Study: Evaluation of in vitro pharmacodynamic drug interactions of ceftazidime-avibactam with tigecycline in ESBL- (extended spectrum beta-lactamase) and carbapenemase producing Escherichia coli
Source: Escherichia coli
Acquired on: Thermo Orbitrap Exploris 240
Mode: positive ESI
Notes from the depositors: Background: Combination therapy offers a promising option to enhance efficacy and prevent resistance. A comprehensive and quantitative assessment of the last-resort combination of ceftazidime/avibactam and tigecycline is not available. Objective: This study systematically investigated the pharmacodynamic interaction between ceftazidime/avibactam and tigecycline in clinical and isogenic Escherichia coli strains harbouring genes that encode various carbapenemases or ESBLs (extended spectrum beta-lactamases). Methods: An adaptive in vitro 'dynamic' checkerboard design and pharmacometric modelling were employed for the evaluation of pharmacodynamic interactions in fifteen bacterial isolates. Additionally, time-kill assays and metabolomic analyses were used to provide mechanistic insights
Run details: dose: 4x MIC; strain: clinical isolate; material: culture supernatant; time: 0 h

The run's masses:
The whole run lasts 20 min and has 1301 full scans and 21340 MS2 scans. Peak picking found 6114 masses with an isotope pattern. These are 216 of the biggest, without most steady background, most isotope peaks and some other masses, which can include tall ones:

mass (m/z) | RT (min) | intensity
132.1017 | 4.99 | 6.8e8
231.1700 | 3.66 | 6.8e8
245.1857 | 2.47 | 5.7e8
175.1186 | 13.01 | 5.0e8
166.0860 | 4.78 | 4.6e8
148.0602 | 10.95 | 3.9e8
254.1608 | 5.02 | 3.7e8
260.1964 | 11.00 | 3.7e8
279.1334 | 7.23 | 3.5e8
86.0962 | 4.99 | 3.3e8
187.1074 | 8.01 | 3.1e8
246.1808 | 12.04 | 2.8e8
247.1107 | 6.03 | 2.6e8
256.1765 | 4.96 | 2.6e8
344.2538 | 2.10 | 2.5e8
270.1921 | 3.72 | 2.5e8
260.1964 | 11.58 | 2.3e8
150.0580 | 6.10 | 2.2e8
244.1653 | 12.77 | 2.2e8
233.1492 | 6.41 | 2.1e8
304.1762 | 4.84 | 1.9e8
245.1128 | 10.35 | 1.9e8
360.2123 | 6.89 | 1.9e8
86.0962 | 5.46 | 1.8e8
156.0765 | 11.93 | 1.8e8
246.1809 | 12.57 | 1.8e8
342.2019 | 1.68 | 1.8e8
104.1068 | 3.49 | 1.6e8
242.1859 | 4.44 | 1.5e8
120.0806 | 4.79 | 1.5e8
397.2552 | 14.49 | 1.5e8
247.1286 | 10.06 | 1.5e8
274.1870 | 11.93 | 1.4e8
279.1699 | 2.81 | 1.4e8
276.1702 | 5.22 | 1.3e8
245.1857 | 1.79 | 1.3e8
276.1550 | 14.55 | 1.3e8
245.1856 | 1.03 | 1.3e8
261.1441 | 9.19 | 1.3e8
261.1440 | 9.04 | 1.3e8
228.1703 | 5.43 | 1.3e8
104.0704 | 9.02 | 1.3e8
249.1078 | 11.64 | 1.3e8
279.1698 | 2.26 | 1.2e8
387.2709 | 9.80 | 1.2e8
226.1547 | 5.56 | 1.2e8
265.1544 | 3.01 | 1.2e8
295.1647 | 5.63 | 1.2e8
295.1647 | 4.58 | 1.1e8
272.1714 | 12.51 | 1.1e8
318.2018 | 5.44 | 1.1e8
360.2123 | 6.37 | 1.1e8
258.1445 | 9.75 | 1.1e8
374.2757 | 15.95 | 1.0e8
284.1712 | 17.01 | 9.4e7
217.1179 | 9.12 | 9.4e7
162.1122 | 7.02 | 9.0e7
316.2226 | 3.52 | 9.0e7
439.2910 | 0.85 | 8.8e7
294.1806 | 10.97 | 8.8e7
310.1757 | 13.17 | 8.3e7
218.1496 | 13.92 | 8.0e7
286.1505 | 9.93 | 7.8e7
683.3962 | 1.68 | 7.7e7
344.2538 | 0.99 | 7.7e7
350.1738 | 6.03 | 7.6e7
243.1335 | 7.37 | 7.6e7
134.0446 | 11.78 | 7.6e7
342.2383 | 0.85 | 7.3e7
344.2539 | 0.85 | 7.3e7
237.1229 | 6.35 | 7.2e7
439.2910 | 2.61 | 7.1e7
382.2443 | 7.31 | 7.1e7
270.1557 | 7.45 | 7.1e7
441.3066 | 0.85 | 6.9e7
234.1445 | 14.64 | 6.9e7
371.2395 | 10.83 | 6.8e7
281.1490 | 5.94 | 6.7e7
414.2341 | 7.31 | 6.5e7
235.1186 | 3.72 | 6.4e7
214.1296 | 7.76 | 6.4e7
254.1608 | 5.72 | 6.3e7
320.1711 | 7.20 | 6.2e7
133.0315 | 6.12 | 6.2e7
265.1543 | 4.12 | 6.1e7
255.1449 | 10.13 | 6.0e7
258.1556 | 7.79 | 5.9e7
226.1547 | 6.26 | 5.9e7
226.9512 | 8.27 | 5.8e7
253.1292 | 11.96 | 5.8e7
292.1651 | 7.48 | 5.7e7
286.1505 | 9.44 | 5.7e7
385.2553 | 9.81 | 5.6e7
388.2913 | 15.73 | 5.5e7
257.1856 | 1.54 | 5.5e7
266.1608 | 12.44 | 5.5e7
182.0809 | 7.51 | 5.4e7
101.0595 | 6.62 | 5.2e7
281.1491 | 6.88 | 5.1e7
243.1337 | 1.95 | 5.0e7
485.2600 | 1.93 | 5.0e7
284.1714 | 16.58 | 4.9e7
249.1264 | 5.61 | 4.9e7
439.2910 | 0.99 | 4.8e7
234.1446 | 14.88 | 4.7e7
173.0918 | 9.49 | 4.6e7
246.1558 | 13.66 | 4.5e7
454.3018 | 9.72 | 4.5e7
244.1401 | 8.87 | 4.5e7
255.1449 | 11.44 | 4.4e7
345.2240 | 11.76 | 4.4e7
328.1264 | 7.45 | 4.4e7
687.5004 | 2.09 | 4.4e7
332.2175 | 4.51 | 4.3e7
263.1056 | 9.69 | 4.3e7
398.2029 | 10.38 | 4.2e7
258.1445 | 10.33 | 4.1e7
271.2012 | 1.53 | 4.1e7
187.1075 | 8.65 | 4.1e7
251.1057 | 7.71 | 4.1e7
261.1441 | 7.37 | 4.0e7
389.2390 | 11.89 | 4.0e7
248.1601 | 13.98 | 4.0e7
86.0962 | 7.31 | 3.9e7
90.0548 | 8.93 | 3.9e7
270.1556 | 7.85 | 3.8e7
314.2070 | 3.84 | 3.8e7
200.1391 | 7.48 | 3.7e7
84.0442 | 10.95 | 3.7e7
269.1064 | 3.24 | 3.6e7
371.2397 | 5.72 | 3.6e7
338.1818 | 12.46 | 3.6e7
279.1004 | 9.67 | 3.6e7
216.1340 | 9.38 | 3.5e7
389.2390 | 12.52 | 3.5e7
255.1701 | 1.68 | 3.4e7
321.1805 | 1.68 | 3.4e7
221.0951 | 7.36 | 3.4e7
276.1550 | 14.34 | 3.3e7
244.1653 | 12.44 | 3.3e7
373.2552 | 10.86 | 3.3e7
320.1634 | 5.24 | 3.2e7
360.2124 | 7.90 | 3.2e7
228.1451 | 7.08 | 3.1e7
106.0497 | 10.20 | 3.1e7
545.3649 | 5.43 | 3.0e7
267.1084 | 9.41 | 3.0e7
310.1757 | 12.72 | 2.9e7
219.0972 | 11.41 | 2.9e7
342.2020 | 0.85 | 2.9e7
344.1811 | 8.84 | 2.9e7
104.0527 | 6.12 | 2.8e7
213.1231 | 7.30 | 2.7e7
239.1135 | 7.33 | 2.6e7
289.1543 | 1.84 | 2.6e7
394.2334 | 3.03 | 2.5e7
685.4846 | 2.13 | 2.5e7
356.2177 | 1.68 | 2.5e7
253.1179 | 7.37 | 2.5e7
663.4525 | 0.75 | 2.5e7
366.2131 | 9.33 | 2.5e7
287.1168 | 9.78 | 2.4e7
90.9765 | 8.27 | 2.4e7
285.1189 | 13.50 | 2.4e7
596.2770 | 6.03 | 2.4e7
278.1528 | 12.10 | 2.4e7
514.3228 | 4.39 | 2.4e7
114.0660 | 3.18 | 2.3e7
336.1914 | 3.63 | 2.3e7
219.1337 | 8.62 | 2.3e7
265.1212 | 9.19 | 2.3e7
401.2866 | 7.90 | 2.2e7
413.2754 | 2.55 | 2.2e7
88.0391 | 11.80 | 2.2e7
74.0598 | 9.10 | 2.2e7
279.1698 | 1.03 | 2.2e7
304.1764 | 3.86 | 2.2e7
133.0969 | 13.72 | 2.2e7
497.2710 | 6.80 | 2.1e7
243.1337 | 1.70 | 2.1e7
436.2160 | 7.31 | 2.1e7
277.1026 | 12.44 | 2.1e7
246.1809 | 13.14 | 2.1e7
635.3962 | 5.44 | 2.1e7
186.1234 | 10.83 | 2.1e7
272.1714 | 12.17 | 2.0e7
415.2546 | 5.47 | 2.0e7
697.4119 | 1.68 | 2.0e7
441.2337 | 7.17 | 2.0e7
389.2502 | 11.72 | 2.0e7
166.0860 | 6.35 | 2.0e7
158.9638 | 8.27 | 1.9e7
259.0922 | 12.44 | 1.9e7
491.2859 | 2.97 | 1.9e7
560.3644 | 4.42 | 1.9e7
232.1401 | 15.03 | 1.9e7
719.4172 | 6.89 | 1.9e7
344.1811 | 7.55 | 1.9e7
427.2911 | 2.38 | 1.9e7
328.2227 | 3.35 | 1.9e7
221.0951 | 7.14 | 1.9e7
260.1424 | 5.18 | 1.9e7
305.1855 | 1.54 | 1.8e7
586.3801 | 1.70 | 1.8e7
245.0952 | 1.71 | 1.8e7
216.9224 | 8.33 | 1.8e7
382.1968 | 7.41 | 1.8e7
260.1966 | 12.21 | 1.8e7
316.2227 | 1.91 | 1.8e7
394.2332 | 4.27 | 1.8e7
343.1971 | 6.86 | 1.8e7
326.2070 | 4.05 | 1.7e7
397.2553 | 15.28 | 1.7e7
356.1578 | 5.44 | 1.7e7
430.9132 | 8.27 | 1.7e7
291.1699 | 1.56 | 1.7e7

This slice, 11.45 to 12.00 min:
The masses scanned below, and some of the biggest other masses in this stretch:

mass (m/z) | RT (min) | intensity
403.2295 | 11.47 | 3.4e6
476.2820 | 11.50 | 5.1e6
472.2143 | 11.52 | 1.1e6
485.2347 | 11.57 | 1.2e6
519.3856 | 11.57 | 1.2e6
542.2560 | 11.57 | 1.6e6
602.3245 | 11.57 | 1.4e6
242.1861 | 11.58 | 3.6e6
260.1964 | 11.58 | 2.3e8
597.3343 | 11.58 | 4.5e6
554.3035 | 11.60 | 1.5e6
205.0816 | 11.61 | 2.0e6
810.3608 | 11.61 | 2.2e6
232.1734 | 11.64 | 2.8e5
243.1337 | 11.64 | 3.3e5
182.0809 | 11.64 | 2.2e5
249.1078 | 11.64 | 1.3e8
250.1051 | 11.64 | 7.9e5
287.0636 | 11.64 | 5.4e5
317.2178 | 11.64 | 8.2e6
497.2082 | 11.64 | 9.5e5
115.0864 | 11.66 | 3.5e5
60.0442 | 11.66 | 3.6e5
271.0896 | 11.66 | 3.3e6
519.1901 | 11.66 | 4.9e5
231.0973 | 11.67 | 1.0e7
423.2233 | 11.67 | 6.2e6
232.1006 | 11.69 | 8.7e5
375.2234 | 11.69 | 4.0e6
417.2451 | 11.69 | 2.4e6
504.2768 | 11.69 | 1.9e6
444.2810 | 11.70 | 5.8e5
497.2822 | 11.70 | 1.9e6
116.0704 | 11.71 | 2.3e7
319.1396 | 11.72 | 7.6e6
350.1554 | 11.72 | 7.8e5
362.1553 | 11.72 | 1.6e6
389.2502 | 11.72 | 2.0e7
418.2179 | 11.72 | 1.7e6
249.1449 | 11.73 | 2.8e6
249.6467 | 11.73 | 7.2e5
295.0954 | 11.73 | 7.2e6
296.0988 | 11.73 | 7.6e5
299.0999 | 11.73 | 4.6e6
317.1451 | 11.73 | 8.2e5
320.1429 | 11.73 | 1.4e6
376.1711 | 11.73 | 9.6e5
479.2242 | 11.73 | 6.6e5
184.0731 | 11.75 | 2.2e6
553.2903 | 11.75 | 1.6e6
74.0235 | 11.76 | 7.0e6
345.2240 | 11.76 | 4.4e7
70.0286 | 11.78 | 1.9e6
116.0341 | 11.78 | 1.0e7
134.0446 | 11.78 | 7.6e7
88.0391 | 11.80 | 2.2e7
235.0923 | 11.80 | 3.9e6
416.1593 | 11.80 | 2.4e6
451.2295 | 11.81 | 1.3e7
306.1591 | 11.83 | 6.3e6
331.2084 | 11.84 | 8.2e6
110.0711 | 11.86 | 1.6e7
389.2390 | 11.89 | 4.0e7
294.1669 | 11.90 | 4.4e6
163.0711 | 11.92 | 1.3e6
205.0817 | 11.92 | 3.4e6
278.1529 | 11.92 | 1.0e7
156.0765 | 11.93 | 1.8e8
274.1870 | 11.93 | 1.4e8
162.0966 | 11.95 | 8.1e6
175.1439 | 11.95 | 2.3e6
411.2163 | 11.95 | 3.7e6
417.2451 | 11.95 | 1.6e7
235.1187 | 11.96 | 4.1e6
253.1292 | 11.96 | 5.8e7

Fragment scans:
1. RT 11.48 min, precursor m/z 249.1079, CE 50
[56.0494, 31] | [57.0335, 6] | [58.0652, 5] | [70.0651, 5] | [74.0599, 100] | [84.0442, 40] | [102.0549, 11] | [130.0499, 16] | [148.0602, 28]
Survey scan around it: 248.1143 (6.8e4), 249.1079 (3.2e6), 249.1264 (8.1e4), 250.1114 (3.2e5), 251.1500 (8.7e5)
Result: [M+H]+ of C9H16N2O6; probably Thr-Glu, CC(O)C(N)C(=O)NC(CCC(=O)O)C(=O)O or a near isomer. (p = 0.72). Likely class: Carboxylic acids and derivatives.
Peak assignments:
  m/z 56.0494 C3H6N+ loss of C6H11NO6
  m/z 57.0335 C3H5O+ loss of C6H12N2O5
  m/z 58.0652 C3H8N+ loss of C6H9NO6
  m/z 70.0651 C4H8N+ loss of C5H9NO6
  m/z 74.0599 C3H8NO+ loss of C6H9NO5
  m/z 84.0442 C4H6NO+ loss of C5H11NO5
  m/z 102.0549 C4H8NO2+ loss of C5H9NO4
  m/z 130.0499 C5H8NO3+ loss of C4H9NO3
  m/z 148.0602 C5H10NO4+ loss of C4H7NO2

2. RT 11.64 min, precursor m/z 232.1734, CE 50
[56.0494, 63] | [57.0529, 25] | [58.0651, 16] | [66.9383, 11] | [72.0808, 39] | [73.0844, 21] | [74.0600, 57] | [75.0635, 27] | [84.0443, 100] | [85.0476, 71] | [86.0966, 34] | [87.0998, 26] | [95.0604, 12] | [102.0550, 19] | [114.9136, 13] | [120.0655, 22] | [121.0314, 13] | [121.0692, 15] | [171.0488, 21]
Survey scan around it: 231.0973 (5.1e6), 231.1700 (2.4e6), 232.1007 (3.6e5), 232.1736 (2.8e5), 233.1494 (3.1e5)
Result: C11H23N2O3+; most likely C11H22N2O3 as [M+H]+. No structure assigned. (p = 0.93) Likely class: Carboxylic acids and derivatives. What was isolated is the M+1 isotope of that ion. The spectrum may be mixed.

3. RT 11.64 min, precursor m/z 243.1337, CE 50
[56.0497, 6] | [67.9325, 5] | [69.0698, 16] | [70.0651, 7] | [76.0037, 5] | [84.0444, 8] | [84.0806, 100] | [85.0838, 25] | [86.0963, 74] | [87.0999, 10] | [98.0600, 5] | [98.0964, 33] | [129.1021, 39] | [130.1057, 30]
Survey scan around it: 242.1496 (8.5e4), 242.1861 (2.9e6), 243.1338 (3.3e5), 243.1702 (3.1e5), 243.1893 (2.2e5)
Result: Ion formula probably C11H19N2O4+. (p = 0.84) Likely class: Carboxylic acids and derivatives. The spectrum may be mixed.
Peak assignments:
  m/z 56.0497 C3H6N+ loss of C8H13NO4
  m/z 69.0698 C5H9+ loss of C6H10N2O4
  m/z 70.0651 C4H8N+ loss of C7H11NO4
  m/z 76.0037 CH2NO3+ loss of C10H17NO
  m/z 84.0444 C4H6NO+ loss of C7H13NO3
  m/z 84.0806 C5H10N+ loss of C6H9NO4
  m/z 86.0963 C5H12N+ loss of C6H7NO4
  m/z 98.0600 C5H8NO+ loss of C6H11NO3
  m/z 98.0964 C6H12N+ loss of C5H7NO4
  m/z 129.1021 C6H13N2O+ loss of C5H6O3

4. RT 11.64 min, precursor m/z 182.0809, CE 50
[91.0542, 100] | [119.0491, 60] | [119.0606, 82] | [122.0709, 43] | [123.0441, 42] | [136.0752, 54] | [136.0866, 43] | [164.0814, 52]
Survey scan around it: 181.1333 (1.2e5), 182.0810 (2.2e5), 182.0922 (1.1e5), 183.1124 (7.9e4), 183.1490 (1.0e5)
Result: Tentatively Tyrosine, NC(Cc1ccc(O)cc1)C(=O)O or a related isomer (C9H11NO3, [M+H]+). (p = 0.55). Likely class: Carboxylic acids and derivatives.
Peak assignments:
  m/z 91.0542 C7H7+ loss of C2H5NO3
  m/z 119.0491 C8H7O+ loss of CH5NO2
  m/z 123.0441 C7H7O2+ loss of C2H5NO
  m/z 136.0752 C8H10NO+ loss of CH2O2
Possible structures for C9H11NO3 [M+H]+ (probability):
  0.45 Tyrosine, NC(Cc1ccc(O)cc1)C(=O)O
  0.55 not listed

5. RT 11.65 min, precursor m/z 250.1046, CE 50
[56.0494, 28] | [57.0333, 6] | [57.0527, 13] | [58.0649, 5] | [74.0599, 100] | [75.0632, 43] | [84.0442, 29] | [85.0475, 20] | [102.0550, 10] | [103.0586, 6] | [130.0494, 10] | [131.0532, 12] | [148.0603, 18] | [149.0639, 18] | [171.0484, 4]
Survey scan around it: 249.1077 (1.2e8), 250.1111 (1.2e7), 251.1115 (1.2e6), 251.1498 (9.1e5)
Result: Fragments with one fitting formula: 148.0603 C5H10NO4+, 130.0494 C5H8NO3+, 102.0550 C4H8NO2+, 84.0442 C4H6NO+, 74.0599 C3H8NO+, 58.0649 C3H8N+, 57.0333 C3H5O+, 56.0494 C3H6N+. Formula: undetermined. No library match. The spectrum may be mixed.

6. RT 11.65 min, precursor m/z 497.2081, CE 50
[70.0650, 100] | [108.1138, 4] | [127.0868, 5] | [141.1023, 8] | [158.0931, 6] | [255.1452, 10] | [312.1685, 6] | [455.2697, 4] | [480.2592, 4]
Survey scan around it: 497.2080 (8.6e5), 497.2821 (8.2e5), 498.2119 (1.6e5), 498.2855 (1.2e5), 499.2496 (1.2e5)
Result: C18H33N4O12+; most likely C9H16N2O6 as [2M+H]+. No structure assigned. (p = 0.84). Likely class: Carboxylic acids and derivatives. This ion alone may not settle the call.
Peak assignments:
  m/z 70.0650 C4H8N+
  m/z 127.0868 C6H11N2O+
  m/z 141.1023 C7H13N2O+
  m/z 158.0931 C6H12N3O2+
  m/z 255.1452 C11H19N4O3+

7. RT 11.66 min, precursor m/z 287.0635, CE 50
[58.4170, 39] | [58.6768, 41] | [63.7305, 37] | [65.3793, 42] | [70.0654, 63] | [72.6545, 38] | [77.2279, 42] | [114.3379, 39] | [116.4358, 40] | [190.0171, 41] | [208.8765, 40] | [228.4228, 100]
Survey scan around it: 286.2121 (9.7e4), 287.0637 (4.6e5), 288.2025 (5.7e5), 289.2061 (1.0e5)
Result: Comes out with scan 1, and the two masses fit one molecule, C9H16N2O6, as [M+H]+ there and [M+K]+ here. So this ion is probably C9H16KN2O6+.

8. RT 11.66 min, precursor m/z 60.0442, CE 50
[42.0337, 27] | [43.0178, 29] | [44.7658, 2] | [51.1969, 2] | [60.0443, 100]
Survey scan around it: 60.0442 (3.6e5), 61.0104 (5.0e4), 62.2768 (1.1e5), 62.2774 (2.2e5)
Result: Ion formula C2H6NO+; adduct and structure open. Possibly formed in the source. (p = 0.99).
Peak assignments:
  m/z 42.0337 C2H4N+ loss of H2O
  m/z 43.0178 C2H3O+ loss of NH3
  m/z 60.0443 C2H6NO+ precursor

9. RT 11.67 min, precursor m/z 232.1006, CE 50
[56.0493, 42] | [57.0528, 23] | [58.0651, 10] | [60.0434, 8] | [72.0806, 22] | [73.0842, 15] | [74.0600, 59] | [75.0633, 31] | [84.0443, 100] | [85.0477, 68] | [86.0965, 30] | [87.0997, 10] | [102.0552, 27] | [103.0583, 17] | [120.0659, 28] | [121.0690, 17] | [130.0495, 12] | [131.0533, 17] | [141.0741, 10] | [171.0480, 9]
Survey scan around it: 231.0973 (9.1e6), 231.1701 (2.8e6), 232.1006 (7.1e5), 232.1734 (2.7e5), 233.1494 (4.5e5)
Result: Ion formula C9H15N2O5+; adduct and structure open. (p = 0.98) Likely class: Carboxylic acids and derivatives. What was isolated is the M+1 isotope of that ion.

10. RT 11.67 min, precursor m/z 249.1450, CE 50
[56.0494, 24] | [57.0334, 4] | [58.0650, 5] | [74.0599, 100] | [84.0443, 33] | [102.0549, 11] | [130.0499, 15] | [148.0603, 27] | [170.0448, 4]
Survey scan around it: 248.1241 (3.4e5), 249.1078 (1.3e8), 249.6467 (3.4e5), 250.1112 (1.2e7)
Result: Ion formula probably C10H21N2O5+. (p = 0.73) Likely class: Carboxylic acids and derivatives. The spectrum may be mixed.
Peak assignments:
  m/z 56.0494 C3H6N+ loss of C7H15NO5
  m/z 57.0334 C3H5O+ loss of C7H16N2O4
  m/z 58.0650 C3H8N+ loss of C7H13NO5
  m/z 74.0599 C3H8NO+ loss of C7H13NO4
  m/z 84.0443 C4H6NO+ loss of C6H15NO4
  m/z 102.0549 C4H8NO2+ loss of C6H13NO3
  m/z 130.0499 C5H8NO3+ loss of C5H13NO2
  m/z 148.0603 C5H10NO4+ loss of C5H11NO

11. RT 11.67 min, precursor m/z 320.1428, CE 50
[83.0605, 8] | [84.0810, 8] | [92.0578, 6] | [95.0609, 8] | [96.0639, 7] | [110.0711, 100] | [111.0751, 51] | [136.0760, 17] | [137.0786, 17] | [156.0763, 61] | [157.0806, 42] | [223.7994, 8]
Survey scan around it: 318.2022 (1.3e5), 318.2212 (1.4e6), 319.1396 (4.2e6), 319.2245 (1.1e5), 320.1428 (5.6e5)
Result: [M+H]+ of C15H18N4O4; probably YH dipeptide, NC(Cc1ccc(O)cc1)C(=O)NC(Cc1cnc[nH]1)C(=O)O or a near isomer. What was isolated is the M+1 isotope of that ion. (p = 0.71)

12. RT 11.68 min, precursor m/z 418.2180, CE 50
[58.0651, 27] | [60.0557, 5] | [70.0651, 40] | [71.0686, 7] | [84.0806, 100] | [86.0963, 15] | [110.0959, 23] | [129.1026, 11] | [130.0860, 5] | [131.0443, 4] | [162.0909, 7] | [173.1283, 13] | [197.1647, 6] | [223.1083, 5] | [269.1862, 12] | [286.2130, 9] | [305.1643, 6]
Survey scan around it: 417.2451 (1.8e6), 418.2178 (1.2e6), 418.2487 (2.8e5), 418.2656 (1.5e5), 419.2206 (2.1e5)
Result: Formula C18H31N3O8 ([M+H]+), rings plus double bonds: 5. No structure assigned.
Peak assignments:
  m/z 58.0651 C3H8N+
  m/z 70.0651 C4H8N+
  m/z 84.0806 C5H10N+
  m/z 86.0963 C5H12N+
  m/z 110.0959 C7H12N+
  m/z 129.1026 C6H13N2O+
  m/z 130.0860 C6H12NO2+
  m/z 162.0909 C10H12NO+
  m/z 173.1283 C8H17N2O2+
  m/z 197.1647 C11H21N2O+
  m/z 223.1083 C11H15N2O3+ loss of C7H17NO5
  m/z 269.1862 C14H25N2O3+ loss of C4H7NO5
  m/z 286.2130 C14H28N3O3+ loss of C4H4O5

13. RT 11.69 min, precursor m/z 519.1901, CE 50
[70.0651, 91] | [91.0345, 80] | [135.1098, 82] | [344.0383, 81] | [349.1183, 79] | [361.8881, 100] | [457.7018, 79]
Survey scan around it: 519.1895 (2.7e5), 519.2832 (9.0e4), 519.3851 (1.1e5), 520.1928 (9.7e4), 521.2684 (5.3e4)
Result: Appears at about the same time as scan 6, and together they fit one molecule, C9H16N2O6, as [2M+H]+ there and [2M+Na]+ here. The ion is then C18H32N4NaO12+.

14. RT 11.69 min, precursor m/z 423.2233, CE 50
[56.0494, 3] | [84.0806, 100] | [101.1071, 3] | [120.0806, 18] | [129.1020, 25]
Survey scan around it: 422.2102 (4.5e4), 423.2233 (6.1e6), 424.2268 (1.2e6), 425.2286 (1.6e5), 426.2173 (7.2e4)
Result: Tentatively Lys-Phe-Glu, NCCCCC(N)C(=O)NC(Cc1ccccc1)C(=O)NC(CCC(=O)O)C(=O)O or a related isomer (C20H30N4O6, [M+H]+). (p = 0.70). Likely class: Polypeptides.
Peak assignments:
  m/z 84.0806 C5H10N+
  m/z 120.0806 C8H10N+
  m/z 129.1020 C6H13N2O+

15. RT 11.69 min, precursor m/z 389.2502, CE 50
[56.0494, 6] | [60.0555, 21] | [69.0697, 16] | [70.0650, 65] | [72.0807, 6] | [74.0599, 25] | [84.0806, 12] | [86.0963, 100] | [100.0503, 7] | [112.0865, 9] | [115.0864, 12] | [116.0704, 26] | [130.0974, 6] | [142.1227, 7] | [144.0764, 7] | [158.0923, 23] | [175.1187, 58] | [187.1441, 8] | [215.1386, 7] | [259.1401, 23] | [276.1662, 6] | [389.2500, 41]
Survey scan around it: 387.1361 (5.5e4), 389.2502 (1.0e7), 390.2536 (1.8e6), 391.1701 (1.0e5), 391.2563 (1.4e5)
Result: Tentatively Ile-Thr-Arg, CCC(C)C(N)C(=O)NC(C(=O)NC(CCCN=C(N)N)C(=O)O)C(C)O or a related isomer (C16H32N6O5, [M+H]+). (p = 0.52). Likely class: Polypeptides.
Peak assignments:
  m/z 56.0494 C3H6N+
  m/z 69.0697 C5H9+
  m/z 70.0650 C4H8N+
  m/z 72.0807 C4H10N+
  m/z 74.0599 C3H8NO+
  m/z 84.0806 C5H10N+
  m/z 86.0963 C5H12N+
  m/z 100.0503 C3H6N3O+
  m/z 112.0865 C5H10N3+
  m/z 115.0864 C5H11N2O+
  m/z 116.0704 C5H10NO2+
  m/z 130.0974 C5H12N3O+
  m/z 142.1227 C8H16NO+
  m/z 144.0764 C5H10N3O2+
  m/z 158.0923 C6H12N3O2+
  m/z 175.1187 C6H15N4O2+
  m/z 187.1441 C9H19N2O2+
  m/z 215.1386 C10H19N2O3+ loss of C6H14N4O2
  m/z 259.1401 C10H19N4O4+ loss of C6H14N2O
  m/z 276.1662 C10H22N5O4+ loss of C6H11NO
  m/z 389.2500 C16H33N6O5+ precursor
Possible structures for C16H32N6O5 [M+H]+ (probability):
  0.33 Ile-Thr-Arg, CCC(C)C(N)C(=O)NC(C(=O)NC(CCCN=C(N)N)C(=O)O)C(C)O
  0.03 leucylthreonylarginine, CC(C)CC(N)C(=O)NC(C(=O)NC(CCCN=C(N)N)C(=O)O)C(C)O
  0.64 not listed

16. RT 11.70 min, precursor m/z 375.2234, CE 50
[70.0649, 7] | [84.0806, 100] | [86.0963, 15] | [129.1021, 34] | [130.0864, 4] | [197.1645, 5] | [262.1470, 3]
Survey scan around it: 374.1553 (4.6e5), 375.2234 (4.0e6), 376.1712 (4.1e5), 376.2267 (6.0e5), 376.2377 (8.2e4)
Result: C16H31N4O6+; most likely C16H30N4O6 as [M+H]+. No structure assigned. (p = 0.97).
Peak assignments:
  m/z 70.0649 C4H8N+
  m/z 84.0806 C5H10N+
  m/z 86.0963 C5H12N+
  m/z 129.1021 C6H13N2O+
  m/z 197.1645 C11H21N2O+ loss of C5H10N2O5
Possible structures for C16H30N4O6 [M+H]+ (probability):
  0.24 isoleucylaspartyllysine, CCC(C)C(N)C(=O)NC(CC(=O)O)C(=O)NC(CCCCN)C(=O)O
  0.07 leucylaspartyllysine, CC(C)CC(N)C(=O)NC(CC(=O)O)C(=O)NC(CCCCN)C(=O)O
  0.69 not listed

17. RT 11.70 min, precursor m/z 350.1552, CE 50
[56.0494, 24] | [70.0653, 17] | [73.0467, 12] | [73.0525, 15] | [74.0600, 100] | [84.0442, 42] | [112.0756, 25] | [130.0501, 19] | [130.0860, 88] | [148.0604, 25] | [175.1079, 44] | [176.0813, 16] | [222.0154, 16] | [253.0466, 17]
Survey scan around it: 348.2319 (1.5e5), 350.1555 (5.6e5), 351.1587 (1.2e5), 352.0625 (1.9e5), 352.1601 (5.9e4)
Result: Tentatively Thr-Thr-Glu, CC(O)C(N)C(=O)NC(C(=O)NC(CCC(=O)O)C(=O)O)C(C)O or a related isomer (C13H23N3O8, [M+H]+). (p = 0.51). Likely class: Polypeptides.
Peak assignments:
  m/z 56.0494 C3H6N+
  m/z 70.0653 C4H8N+
  m/z 74.0600 C3H8NO+
  m/z 84.0442 C4H6NO+
  m/z 112.0756 C6H10NO+
  m/z 130.0501 C5H8NO3+
  m/z 130.0860 C6H12NO2+
  m/z 148.0604 C5H10NO4+
  m/z 175.1079 C7H15N2O3+ loss of C6H9NO5
  m/z 176.0813 C9H10N3O+

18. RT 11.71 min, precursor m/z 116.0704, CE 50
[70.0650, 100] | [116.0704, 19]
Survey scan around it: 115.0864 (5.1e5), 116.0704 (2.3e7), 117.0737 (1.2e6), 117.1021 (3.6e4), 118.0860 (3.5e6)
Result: [M+H]+ of C5H9NO2, probably Proline, O=C(O)C1CCCN1. A better scan would help confirm this. (p = 0.73).
Peak assignments:
  m/z 70.0650 C4H8N+ pyrrolinium (proline/pyrrolidine immonium)
  m/z 116.0704 C5H10NO2+ precursor
Possible structures for C5H9NO2 [M+H]+ (probability):
  0.73 Proline, O=C(O)C1CCCN1
  0.27 not listed

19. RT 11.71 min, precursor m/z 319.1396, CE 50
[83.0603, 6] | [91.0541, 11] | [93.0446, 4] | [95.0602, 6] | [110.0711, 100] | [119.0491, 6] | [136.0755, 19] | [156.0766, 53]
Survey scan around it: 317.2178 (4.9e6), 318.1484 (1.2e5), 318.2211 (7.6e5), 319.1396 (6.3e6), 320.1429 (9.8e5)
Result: [M+H]+ of C15H18N4O4; probably YH dipeptide, NC(Cc1ccc(O)cc1)C(=O)NC(Cc1cnc[nH]1)C(=O)O or a near isomer. (p = 0.77). Likely class: Carboxylic acids and derivatives.
Peak assignments:
  m/z 83.0603 C4H7N2+
  m/z 91.0541 C7H7+
  m/z 93.0446 C5H5N2+
  m/z 95.0602 C5H7N2+
  m/z 110.0711 C5H8N3+
  m/z 119.0491 C8H7O+
  m/z 136.0755 C8H10NO+ loss of C7H9N3O3
  m/z 156.0766 C6H10N3O2+ loss of C9H9NO2

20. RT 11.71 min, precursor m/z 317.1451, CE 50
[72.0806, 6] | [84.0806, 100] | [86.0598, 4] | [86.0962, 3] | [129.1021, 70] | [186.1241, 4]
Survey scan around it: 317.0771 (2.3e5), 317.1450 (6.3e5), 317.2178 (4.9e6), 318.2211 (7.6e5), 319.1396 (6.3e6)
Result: Ranked ion formulas (unconfirmed): C12H21N4O6+ 0.79. Top candidate: [M+H]+ of C12H20N4O6. If C12H21N4O6+: assigned ions: 129.1021 C6H13N2O+, 86.0598 C4H8NO+, 84.0806 C5H10N+, 72.0806 C4H10N+. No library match. The spectrum may be mixed.

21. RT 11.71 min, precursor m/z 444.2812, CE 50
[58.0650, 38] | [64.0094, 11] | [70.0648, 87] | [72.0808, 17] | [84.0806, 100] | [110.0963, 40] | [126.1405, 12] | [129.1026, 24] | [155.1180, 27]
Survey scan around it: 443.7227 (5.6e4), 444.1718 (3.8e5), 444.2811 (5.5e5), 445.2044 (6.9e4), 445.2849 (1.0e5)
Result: Ranked ion formulas (unconfirmed): C20H38N5O6+ 0.70. Top candidate: [M+H]+ of C20H37N5O6. If C20H38N5O6+: assigned product ions: 155.1180 C8H15N2O+, 129.1026 C6H13N2O+, 110.0963 C7H12N+, 84.0806 C5H10N+, 72.0808 C4H10N+, 70.0648 C4H8N+, 58.0650 C3H8N+. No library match.

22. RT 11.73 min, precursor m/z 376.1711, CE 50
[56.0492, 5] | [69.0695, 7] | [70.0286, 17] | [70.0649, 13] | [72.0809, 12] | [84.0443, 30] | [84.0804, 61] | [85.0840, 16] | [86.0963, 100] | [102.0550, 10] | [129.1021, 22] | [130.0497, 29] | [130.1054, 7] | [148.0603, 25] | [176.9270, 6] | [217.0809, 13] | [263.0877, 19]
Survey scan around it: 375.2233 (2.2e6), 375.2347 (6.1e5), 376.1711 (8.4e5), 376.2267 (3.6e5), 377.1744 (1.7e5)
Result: C15H26N3O8+; most likely C15H25N3O8 as [M+H]+. No structure assigned. (p = 1.00).
Peak assignments:
  m/z 56.0492 C3H6N+
  m/z 69.0695 C5H9+
  m/z 70.0286 C3H4NO+
  m/z 70.0649 C4H8N+
  m/z 72.0809 C4H10N+
  m/z 84.0443 C4H6NO+
  m/z 84.0804 C5H10N+
  m/z 86.0963 C5H12N+
  m/z 102.0550 C4H8NO2+
  m/z 129.1021 C6H13N2O+
  m/z 130.0497 C5H8NO3+
  m/z 148.0603 C5H10NO4+
  m/z 217.0809 C8H13N2O5+ loss of C7H13NO3
  m/z 263.0877 C9H15N2O7+ loss of C6H11NO
Possible structures for C15H25N3O8 [M+H]+ (probability):
  0.13 Leu-Asp-Glu, CC(C)CC(N)C(=O)NC(CC(=O)O)C(=O)NC(CCC(=O)O)C(=O)O
  0.08 Ile-Asp-Glu, CCC(C)C(N)C(=O)NC(CC(=O)O)C(=O)NC(CCC(=O)O)C(=O)O
  0.79 not listed

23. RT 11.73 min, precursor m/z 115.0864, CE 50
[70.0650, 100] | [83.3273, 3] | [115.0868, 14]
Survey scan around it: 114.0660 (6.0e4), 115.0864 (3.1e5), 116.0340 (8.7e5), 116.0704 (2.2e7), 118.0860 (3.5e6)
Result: Ion formula C5H11N2O+; adduct and structure open. (p = 0.98). Likely class: Carboxylic acids and derivatives. A better scan would help confirm this.
Peak assignments:
  m/z 70.0650 C4H8N+ loss of CH3NO
  m/z 115.0868 C5H11N2O+ precursor

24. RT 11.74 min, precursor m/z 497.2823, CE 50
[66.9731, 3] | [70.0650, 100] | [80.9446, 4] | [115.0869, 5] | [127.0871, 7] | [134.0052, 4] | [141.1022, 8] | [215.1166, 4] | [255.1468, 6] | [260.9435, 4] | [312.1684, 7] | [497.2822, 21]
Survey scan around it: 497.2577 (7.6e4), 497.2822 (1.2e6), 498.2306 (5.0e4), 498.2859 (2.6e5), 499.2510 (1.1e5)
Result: Tentatively Enterostatin, CC(N)C(=O)N1CCCC1C(=O)NCC(=O)N1CCCC1C(=O)NC(CCCNC(=N)N)C(=O)O or a related isomer (C21H36N8O6, [M+H]+). (p = 0.62). Likely class: Polypeptides.
Peak assignments:
  m/z 70.0650 C4H8N+
  m/z 115.0869 C5H11N2O+
  m/z 127.0871 C6H11N2O+
  m/z 141.1022 C7H13N2O+
  m/z 497.2822 C21H37N8O6+ precursor

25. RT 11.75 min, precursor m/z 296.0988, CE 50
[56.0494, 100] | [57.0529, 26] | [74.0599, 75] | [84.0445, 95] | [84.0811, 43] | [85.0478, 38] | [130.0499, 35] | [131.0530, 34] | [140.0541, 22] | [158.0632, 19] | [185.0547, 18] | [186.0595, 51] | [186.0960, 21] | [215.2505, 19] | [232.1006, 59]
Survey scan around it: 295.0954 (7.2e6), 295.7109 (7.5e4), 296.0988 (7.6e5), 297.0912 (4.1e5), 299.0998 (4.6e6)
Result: C10H19N2O6S+; most likely C10H18N2O6S as [M+H]+. No structure assigned. What was isolated is the M+1 isotope of that ion. (p = 0.92)

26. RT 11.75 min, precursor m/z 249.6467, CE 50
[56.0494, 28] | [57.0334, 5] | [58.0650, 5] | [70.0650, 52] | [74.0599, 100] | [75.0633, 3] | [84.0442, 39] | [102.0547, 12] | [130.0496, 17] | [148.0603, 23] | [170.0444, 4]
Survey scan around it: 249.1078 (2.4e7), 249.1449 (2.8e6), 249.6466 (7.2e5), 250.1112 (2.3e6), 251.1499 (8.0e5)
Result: Formula: undetermined. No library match. The spectrum may be mixed.

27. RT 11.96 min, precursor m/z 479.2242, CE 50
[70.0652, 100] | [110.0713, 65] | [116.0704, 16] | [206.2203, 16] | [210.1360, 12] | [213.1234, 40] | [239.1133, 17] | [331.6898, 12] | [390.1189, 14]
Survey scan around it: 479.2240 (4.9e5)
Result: C21H31N6O7+; most likely C21H30N6O7 as [M+H]+. No structure assigned. (p = 0.96).
Peak assignments:
  m/z 70.0652 C4H8N+
  m/z 110.0713 C5H8N3+
  m/z 116.0704 C5H10NO2+
  m/z 210.1360 C11H18N2O2+•
  m/z 213.1234 C10H17N2O3+
  m/z 239.1133 C10H15N4O3+

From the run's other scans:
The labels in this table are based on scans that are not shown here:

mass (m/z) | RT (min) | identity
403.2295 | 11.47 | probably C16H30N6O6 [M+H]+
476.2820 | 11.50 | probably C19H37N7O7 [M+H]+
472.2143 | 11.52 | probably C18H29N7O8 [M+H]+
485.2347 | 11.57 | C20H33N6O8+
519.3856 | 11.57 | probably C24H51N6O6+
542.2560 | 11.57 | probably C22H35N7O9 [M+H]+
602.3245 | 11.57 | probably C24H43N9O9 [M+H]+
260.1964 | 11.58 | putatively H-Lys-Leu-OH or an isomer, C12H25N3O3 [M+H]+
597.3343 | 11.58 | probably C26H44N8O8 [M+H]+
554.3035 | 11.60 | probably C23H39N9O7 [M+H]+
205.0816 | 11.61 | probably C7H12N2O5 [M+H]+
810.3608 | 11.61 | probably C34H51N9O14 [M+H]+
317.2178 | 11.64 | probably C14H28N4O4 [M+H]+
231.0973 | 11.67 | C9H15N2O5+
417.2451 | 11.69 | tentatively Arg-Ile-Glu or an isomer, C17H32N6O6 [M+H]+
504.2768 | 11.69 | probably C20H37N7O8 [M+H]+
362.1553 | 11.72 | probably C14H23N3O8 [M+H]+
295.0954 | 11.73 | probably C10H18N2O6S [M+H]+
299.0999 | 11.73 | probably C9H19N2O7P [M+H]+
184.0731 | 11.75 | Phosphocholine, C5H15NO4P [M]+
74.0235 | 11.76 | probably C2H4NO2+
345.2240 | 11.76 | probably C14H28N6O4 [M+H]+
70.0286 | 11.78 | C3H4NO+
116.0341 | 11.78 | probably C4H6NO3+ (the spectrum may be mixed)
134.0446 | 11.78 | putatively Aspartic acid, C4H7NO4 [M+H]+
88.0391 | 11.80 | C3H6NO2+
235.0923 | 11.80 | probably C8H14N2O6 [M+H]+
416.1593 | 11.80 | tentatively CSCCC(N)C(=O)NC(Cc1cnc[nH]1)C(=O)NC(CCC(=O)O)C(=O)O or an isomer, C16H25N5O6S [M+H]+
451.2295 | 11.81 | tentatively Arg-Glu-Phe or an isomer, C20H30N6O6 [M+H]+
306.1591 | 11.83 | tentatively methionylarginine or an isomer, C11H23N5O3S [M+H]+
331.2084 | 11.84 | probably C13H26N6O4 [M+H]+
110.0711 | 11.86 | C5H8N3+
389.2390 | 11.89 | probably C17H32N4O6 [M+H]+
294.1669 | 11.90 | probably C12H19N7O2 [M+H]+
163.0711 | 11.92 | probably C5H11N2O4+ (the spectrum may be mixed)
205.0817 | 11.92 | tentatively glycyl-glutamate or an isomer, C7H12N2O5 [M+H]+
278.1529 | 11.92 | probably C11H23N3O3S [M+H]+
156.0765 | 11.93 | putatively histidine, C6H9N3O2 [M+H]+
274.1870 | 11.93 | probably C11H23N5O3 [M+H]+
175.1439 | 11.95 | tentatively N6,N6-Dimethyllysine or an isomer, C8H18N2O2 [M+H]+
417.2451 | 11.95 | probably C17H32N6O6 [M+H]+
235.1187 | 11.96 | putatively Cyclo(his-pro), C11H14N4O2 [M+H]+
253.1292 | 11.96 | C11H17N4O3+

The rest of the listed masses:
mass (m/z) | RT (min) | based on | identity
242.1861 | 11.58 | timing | probably [M+H-H2O]+ of the molecule that gives 260.1964 (putatively H-Lys-Leu-OH or an isomer)
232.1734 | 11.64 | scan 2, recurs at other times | perhaps an isotope peak of C11H23N2O3+ (perhaps background, or a peak's tail)
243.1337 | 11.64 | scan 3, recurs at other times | tentatively C11H19N2O4+ (the spectrum may be mixed) (perhaps background, or a peak's tail)
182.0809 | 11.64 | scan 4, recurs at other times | tentatively Tyrosine or an isomer, C9H11NO3 [M+H]+ (perhaps background, or a peak's tail)
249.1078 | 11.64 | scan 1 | likely Thr-Glu or an isomer, C9H16N2O6 [M+H]+
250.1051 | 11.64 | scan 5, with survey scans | probably an isotope peak of 249.1078
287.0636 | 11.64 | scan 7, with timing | probably [M+K]+ of the molecule that gives 249.1078 (likely Thr-Glu or an isomer)
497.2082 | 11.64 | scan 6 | probably C9H16N2O6 [2M+H]+
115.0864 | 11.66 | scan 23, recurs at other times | probably C5H11N2O+ (perhaps background, or a peak's tail)
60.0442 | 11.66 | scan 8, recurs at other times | C2H6NO+ (perhaps background, or a peak's tail)
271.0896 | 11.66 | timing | probably [M+Na]+ of the molecule that gives 249.1078 (likely Thr-Glu or an isomer)
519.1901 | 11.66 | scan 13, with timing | probably [2M+Na]+ of the molecule that gives 497.2082 (C9H16N2O6)
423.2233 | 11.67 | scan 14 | tentatively Lys-Phe-Glu or an isomer, C20H30N4O6 [M+H]+
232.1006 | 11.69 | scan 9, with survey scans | probably an isotope peak of 231.0973
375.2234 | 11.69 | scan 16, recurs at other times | probably C16H30N4O6 [M+H]+ (perhaps background, or a peak's tail)
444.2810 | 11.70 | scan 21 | unknown
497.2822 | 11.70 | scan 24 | tentatively Enterostatin or an isomer, C21H36N8O6 [M+H]+
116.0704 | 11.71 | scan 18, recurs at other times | likely Proline, C5H9NO2 [M+H]+ (perhaps background, or a peak's tail)
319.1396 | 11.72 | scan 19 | likely YH dipeptide or an isomer, C15H18N4O4 [M+H]+
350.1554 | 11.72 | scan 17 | tentatively Thr-Thr-Glu or an isomer, C13H23N3O8 [M+H]+
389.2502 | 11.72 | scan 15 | tentatively Ile-Thr-Arg or an isomer, C16H32N6O5 [M+H]+
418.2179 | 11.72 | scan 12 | probably C18H31N3O8 [M+H]+
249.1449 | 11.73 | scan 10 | tentatively C10H21N2O5+ (the spectrum may be mixed)
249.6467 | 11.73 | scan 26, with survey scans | probably an isotope peak of 249.1449
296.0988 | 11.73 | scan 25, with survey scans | probably an isotope peak of 295.0954
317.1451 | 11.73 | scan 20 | unknown
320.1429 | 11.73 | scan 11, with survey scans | probably an isotope peak of 319.1396
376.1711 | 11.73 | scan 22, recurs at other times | probably C15H25N3O8 [M+H]+ (perhaps background, or a peak's tail)
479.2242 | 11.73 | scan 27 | probably C21H30N6O7 [M+H]+
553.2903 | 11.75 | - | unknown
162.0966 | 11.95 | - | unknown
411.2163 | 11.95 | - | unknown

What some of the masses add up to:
- At 11.58 min, 2 masses probably come from one molecule, putatively H-Lys-Leu-OH or an isomer (C12H25N3O3): 260.1964 [M+H]+ and 242.1861 [M+H-H2O]+.
- At 11.64 min, 3 masses probably come from one molecule, likely Thr-Glu or an isomer (C9H16N2O6): 249.1078 [M+H]+, 271.0896 [M+Na]+ and 287.0636 [M+K]+.
- At 11.64 min, 2 masses probably come from one molecule, C9H16N2O6: 497.2082 [2M+H]+ and 519.1901 [2M+Na]+.